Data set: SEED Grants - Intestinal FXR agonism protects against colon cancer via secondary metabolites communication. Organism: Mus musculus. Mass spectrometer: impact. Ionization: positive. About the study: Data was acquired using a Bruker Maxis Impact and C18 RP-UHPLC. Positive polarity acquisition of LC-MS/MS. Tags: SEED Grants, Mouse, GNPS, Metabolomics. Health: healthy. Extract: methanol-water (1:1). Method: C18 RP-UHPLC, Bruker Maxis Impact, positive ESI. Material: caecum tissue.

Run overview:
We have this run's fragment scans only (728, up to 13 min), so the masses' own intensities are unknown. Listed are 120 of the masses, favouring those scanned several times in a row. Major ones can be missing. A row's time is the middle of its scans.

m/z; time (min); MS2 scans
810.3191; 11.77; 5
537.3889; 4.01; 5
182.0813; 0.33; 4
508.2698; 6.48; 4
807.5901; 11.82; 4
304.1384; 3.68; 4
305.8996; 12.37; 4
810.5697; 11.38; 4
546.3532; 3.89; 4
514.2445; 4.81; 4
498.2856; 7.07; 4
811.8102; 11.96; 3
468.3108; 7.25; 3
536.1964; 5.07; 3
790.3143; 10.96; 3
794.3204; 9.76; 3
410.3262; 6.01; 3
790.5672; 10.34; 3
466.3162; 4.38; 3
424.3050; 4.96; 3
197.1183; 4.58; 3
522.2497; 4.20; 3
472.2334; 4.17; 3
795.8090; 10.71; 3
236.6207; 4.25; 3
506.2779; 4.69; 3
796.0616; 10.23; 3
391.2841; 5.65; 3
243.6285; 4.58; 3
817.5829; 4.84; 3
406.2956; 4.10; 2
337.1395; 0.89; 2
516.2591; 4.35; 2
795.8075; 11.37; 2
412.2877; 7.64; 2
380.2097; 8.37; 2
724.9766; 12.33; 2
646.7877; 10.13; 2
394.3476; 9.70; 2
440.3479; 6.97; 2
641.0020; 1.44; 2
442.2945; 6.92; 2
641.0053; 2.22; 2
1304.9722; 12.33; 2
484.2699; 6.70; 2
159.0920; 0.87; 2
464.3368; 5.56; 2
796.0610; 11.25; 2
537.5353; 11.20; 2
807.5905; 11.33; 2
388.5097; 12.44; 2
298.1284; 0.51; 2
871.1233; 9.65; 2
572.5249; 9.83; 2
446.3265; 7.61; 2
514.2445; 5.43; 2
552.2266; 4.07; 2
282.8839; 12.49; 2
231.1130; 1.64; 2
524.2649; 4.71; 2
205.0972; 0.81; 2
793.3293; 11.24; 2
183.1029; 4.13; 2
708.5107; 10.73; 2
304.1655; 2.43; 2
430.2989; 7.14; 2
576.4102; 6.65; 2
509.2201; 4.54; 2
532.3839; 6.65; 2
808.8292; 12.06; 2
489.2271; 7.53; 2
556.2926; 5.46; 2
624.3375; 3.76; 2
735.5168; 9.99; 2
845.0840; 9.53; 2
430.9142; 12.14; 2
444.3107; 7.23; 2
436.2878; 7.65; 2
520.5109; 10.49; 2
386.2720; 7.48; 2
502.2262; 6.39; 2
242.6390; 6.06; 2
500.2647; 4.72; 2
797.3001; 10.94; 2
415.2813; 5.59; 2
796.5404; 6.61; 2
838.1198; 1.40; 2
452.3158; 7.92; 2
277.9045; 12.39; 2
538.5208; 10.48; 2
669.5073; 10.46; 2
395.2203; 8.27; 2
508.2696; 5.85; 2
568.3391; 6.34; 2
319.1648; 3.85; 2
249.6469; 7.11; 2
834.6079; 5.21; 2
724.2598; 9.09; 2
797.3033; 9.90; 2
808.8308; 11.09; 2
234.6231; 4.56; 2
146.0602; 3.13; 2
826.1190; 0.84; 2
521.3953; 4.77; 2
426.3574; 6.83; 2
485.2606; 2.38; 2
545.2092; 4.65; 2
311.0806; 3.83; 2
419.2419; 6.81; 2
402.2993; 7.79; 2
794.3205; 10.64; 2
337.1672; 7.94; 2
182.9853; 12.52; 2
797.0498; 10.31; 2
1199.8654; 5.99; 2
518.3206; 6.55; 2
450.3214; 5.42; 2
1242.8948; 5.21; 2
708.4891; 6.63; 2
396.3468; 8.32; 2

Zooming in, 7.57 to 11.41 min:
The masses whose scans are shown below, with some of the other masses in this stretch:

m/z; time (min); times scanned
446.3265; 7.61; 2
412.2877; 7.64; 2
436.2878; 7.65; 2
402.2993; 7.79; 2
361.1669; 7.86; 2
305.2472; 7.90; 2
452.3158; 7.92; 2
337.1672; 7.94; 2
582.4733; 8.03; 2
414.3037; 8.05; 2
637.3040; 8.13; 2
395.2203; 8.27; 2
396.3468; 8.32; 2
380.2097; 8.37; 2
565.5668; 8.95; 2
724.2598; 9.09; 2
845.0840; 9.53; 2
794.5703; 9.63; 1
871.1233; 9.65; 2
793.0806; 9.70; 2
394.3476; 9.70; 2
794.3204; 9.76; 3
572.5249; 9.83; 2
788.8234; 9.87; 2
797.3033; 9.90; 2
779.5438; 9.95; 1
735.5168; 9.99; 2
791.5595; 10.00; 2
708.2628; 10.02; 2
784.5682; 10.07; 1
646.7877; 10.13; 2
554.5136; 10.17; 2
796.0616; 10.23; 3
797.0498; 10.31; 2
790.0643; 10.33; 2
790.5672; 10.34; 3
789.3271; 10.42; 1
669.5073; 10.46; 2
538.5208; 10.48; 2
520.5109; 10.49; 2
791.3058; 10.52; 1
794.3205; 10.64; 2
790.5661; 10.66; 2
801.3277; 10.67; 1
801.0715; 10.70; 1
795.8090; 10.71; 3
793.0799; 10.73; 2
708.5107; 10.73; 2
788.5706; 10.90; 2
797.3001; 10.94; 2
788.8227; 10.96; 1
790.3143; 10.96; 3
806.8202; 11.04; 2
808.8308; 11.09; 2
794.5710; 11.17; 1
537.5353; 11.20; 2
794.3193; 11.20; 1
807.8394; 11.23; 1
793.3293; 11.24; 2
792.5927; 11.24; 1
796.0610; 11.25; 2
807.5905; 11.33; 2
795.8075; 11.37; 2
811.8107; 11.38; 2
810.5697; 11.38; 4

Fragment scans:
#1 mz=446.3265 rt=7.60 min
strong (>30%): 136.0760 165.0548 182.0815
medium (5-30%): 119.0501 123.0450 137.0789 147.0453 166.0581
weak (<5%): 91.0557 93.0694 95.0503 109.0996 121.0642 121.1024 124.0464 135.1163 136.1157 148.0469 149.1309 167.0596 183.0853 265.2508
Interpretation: Ion formula C27H44NO4+; adduct and structure open.
Peaks: 119.0501 C8H7O+; 123.0450 C7H7O2+; 136.0760 C8H10NO+; 165.0548 C9H9O3+; 182.0815 C9H12NO3+

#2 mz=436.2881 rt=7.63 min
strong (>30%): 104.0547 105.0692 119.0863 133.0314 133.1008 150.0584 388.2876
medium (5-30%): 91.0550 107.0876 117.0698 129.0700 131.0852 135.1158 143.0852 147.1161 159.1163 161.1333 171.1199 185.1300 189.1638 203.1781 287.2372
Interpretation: C25H42NO3S+; most likely C25H41NO3S as [M+H]+. No structure assigned.
Peaks: 91.0550 C7H7+; 105.0692 C8H9+; 117.0698 C9H9+; 119.0863 C9H11+; 129.0700 C10H9+; 131.0852 C10H11+; 133.0314 C5H9O2S+; 133.1008 C10H13+; 143.0852 C11H11+; 147.1161 C11H15+; 150.0584 C5H12NO2S+; 159.1163 C12H15+; 161.1333 C12H17+; 171.1199 C10H19S+; 189.1638 C14H21+; 287.2372 C20H31O+

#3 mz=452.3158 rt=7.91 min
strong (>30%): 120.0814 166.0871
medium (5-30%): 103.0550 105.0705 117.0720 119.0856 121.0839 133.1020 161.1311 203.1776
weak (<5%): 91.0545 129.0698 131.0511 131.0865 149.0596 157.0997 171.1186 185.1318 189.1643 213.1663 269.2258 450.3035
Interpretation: [M+H]+ of FA 20:4 amide of phenylalanine, C29H41NO3; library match, given at the level the spectrum supports.
Peaks: 91.0545 C7H7+; 103.0550 C8H7+; 105.0705 C8H9+; 119.0856 C9H11+; 120.0814 C8H10N+; 129.0698 C10H9+; 131.0865 C10H11+; 133.1020 C10H13+; 149.0596 C9H9O2+; 166.0871 C9H12NO2+; 185.1318 C14H17+; 189.1643 C14H21+; 269.2258 C20H29+

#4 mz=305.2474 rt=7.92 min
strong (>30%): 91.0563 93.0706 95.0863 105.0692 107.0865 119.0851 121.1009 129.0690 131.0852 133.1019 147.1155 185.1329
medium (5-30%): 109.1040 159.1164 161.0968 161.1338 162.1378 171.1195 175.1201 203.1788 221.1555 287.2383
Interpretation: Ion formula C20H33O2+; adduct and structure open.
Peaks: 93.0706 C7H9+; 95.0863 C7H11+; 105.0692 C8H9+; 107.0865 C8H11+; 119.0851 C9H11+; 121.1009 C9H13+; 129.0690 C10H9+; 131.0852 C10H11+; 133.1019 C10H13+; 159.1164 C12H15+; 161.0968 C11H13O+; 203.1788 C15H23+
Chance of each structure for C20H32O2 [M+H]+: Drostanolone, CC1CC2(C)C(CCC3C4CCC(O)C4(C)CCC32)CC1=O (0.09); CC1CC2C3CCC4CC(=O)CCC4(C)C3CCC2(C)C1O (0.04); none of these (0.87)

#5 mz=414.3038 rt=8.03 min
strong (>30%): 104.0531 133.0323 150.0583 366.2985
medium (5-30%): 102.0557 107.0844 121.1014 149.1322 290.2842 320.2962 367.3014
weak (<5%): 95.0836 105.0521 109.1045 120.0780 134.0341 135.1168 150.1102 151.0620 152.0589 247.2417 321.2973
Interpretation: C23H43NO3S, seen as [M+H]+: FA 18:1 amide of methionine.
Peaks: 102.0557 C4H8NO2+; 104.0531 C4H10NS+; 121.1014 C9H13+; 133.0323 C5H9O2S+; 135.1168 C10H15+; 149.1322 C11H17+; 150.0583 C5H12NO2S+; 247.2417 C18H31+; 290.2842 C20H36N+; 320.2962 C21H38NO+

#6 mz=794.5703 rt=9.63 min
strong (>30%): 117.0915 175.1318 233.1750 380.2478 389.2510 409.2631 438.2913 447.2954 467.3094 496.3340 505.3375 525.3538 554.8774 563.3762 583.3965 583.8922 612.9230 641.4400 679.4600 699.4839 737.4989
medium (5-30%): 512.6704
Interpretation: By mass alone: 117.0915 C6H13O2+. No formula scored well. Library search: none.

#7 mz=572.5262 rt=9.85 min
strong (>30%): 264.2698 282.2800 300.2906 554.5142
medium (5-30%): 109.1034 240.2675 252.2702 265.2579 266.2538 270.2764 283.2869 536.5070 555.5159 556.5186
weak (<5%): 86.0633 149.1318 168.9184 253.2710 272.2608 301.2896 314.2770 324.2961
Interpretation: C34H70NO5+; most likely C34H69NO5 as [M+H]+. No structure assigned.
Peaks: 282.2800 C18H36NO+; 300.2906 C18H38NO2+; 301.2896 C22H37+; 554.5142 C34H68NO4+

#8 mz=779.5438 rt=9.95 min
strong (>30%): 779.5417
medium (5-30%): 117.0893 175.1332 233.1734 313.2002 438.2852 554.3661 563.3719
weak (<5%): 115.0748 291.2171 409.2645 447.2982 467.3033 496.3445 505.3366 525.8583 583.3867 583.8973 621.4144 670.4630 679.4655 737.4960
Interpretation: Precursor loses C3H6 to 737.4960. No formula scored well. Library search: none.

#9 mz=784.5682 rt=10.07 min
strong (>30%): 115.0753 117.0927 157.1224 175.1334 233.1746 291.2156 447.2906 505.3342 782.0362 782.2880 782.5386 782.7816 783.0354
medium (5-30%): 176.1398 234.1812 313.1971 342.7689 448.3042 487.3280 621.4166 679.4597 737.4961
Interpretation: By mass alone: 157.1224 C9H17O2+, 115.0753 C6H11O2+. No formula scored well. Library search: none.

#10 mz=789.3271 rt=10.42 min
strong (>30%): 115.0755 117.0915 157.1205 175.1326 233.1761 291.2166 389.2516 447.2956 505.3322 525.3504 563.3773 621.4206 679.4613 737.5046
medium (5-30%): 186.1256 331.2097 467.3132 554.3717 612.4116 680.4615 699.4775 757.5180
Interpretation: By mass alone: 117.0915 C6H13O2+, 115.0755 C6H11O2+. No formula scored well. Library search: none.

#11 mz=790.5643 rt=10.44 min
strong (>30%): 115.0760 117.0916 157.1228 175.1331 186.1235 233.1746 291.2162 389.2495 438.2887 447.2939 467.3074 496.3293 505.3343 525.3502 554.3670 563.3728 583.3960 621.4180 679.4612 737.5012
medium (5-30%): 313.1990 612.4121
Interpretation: By mass alone: 157.1228 C9H17O2+, 117.0916 C6H13O2+, 115.0760 C6H11O2+. No formula scored well. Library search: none.

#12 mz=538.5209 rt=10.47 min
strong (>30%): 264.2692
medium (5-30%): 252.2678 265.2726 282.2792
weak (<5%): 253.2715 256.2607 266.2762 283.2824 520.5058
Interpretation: Cer 18:1;O2/16:0, C34H67NO3, [M+H]+; ceramide by its class-specific fragments.
Peaks: 252.2678 C17H34N+; 264.2692 C18H34N+; 282.2792 C18H36NO+

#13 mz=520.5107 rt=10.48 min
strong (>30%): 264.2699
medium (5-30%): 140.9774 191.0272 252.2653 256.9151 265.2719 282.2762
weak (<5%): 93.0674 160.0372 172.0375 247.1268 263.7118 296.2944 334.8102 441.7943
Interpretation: Elutes with scan 12, and together they fit one molecule, C34H67NO3, as [M+H]+ there and [M+H-H2O]+ here. The fragments point to ceramide: Cer 18:1;O2/16:0, C34H67NO3, [M+H-H2O]+.

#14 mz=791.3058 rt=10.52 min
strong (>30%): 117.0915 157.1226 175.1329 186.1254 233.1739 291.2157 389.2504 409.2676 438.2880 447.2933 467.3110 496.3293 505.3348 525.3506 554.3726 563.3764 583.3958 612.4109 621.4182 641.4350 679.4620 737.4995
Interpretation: By mass alone: 157.1226 C9H17O2+, 117.0915 C6H13O2+. No formula scored well. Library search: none.

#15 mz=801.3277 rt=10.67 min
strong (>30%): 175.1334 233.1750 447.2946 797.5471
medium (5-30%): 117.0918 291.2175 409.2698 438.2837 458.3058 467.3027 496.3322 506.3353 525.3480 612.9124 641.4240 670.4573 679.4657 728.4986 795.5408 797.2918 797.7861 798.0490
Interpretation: No formula scored well. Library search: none.

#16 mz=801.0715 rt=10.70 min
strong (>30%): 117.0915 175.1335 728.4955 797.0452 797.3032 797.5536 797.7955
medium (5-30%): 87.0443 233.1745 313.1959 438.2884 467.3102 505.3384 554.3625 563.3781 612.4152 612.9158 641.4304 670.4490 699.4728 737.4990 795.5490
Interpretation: By mass alone: 117.0915 C6H13O2+, 87.0443 C4H7O2+. No formula scored well. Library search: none.

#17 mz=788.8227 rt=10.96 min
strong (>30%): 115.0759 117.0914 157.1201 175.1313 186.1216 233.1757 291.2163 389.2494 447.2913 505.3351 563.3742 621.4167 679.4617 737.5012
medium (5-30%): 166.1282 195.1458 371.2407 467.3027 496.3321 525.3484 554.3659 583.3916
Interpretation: By mass alone: 117.0914 C6H13O2+, 115.0759 C6H11O2+. No formula scored well. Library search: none.

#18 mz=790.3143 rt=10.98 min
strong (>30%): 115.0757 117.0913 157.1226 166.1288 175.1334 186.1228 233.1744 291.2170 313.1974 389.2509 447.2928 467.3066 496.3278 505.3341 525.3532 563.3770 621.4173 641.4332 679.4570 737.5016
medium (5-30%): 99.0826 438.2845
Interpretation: By mass alone: 157.1226 C9H17O2+, 117.0913 C6H13O2+, 115.0757 C6H11O2+. No formula scored well. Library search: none.

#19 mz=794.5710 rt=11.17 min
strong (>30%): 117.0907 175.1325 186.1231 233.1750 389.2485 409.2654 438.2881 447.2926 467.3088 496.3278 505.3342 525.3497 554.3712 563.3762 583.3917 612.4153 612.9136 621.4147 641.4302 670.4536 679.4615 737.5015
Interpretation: No formula scored well. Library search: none.

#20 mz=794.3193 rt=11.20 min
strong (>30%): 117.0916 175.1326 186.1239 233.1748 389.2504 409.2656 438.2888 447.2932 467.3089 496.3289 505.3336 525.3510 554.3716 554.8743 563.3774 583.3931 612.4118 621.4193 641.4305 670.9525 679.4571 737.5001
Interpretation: By mass alone: 117.0916 C6H13O2+. No formula scored well. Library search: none.

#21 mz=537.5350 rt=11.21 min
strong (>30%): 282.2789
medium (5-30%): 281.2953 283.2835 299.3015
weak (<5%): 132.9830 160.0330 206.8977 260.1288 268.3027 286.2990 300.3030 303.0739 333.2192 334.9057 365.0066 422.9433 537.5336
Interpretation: C34H69N2O2+; most likely C34H68N2O2 as [M+H]+. No structure assigned. A better scan would help confirm this.
Peaks: 281.2953 C18H37N2+; 282.2789 C18H36NO+; 537.5336 C34H69N2O2+ (precursor)
Chance of each structure for C34H68N2O2 [M+H]+: N-[2-(hexadecanoylamino)ethyl]hexadecanamide, CCCCCCCCCCCCCCCC(=O)NCCNC(=O)CCCCCCCCCCCCCCC (0.45); none of these (0.55)

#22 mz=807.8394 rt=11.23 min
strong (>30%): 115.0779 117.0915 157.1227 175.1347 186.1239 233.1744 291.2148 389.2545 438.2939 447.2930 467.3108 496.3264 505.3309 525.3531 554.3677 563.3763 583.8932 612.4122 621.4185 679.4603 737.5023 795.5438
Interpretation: By mass alone: 157.1227 C9H17O2+, 117.0915 C6H13O2+. No formula scored well. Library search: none.

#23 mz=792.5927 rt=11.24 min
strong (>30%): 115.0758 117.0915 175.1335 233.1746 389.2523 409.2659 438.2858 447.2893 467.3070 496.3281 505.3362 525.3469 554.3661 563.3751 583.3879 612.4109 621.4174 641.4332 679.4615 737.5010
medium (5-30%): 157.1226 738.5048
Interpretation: By mass alone: 157.1226 C9H17O2+, 117.0915 C6H13O2+, 115.0758 C6H11O2+. No formula scored well. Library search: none.

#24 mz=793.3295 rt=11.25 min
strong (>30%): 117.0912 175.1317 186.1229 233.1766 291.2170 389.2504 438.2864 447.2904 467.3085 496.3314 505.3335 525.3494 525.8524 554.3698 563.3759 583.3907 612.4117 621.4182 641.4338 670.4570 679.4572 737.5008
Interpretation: By mass alone: 117.0912 C6H13O2+. No formula scored well. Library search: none.

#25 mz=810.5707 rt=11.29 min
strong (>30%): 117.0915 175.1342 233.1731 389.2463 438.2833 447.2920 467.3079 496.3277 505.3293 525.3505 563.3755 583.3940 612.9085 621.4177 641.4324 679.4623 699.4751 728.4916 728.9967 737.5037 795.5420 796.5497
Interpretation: By mass alone: 117.0915 C6H13O2+. No formula scored well. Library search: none.

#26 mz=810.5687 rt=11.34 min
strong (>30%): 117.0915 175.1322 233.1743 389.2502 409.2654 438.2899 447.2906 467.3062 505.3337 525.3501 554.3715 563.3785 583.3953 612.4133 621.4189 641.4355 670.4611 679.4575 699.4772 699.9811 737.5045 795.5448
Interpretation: By mass alone: 117.0915 C6H13O2+. No formula scored well. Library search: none.

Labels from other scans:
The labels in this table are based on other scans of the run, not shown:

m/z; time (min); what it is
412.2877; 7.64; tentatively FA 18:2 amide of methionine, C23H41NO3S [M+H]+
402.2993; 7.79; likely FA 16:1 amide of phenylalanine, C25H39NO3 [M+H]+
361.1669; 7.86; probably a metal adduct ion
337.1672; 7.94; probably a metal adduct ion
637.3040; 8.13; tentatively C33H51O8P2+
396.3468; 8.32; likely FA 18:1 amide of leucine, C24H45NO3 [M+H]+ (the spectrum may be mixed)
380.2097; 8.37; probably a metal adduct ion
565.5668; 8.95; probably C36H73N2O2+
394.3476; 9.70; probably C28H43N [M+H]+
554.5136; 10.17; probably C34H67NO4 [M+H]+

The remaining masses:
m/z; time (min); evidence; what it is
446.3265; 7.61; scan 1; C27H44NO4+
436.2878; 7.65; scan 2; probably C25H41NO3S [M+H]+
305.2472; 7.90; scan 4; C20H33O2+
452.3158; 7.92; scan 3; putatively FA 20:4 amide of phenylalanine, C29H41NO3 [M+H]+
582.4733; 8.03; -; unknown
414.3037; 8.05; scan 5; putatively FA 18:1 amide of methionine, C23H43NO3S [M+H]+
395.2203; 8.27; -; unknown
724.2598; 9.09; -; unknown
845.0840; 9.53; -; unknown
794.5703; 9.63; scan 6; unknown
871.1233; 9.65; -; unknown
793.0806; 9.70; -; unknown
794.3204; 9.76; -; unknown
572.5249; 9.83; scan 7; probably C34H69NO5 [M+H]+
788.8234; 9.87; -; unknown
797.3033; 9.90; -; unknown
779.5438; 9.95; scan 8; unknown
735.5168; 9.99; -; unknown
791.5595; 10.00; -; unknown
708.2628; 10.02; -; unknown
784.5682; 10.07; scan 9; unknown
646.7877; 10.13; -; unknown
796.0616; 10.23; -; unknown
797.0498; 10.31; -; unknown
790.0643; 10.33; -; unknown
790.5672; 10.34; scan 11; unknown
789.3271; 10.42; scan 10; unknown
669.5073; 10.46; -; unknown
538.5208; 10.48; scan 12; Cer 18:1;O2/16:0, C34H67NO3 [M+H]+
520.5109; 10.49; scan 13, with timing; probably [M+H-H2O]+ of the molecule that gives 538.5208 (Cer 18:1;O2/16:0)
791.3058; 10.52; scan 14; unknown
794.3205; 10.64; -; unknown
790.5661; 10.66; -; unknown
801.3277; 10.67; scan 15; unknown
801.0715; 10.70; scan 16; unknown
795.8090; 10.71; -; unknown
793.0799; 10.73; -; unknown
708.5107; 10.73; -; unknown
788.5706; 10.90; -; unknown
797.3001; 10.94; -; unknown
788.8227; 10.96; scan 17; unknown
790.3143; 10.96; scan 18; unknown
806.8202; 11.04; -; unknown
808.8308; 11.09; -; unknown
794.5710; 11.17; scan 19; unknown
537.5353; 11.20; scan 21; probably C34H68N2O2 [M+H]+
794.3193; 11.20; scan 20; unknown
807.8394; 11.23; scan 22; unknown
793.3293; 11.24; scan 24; unknown
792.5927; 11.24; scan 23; unknown
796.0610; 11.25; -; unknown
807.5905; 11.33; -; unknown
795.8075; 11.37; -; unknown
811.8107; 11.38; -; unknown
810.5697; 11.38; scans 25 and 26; unknown

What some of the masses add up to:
- At 10.48 min, 2 masses probably come from one molecule, Cer 18:1;O2/16:0 (C34H67NO3): 538.5208 [M+H]+ and 520.5109 [M+H-H2O]+.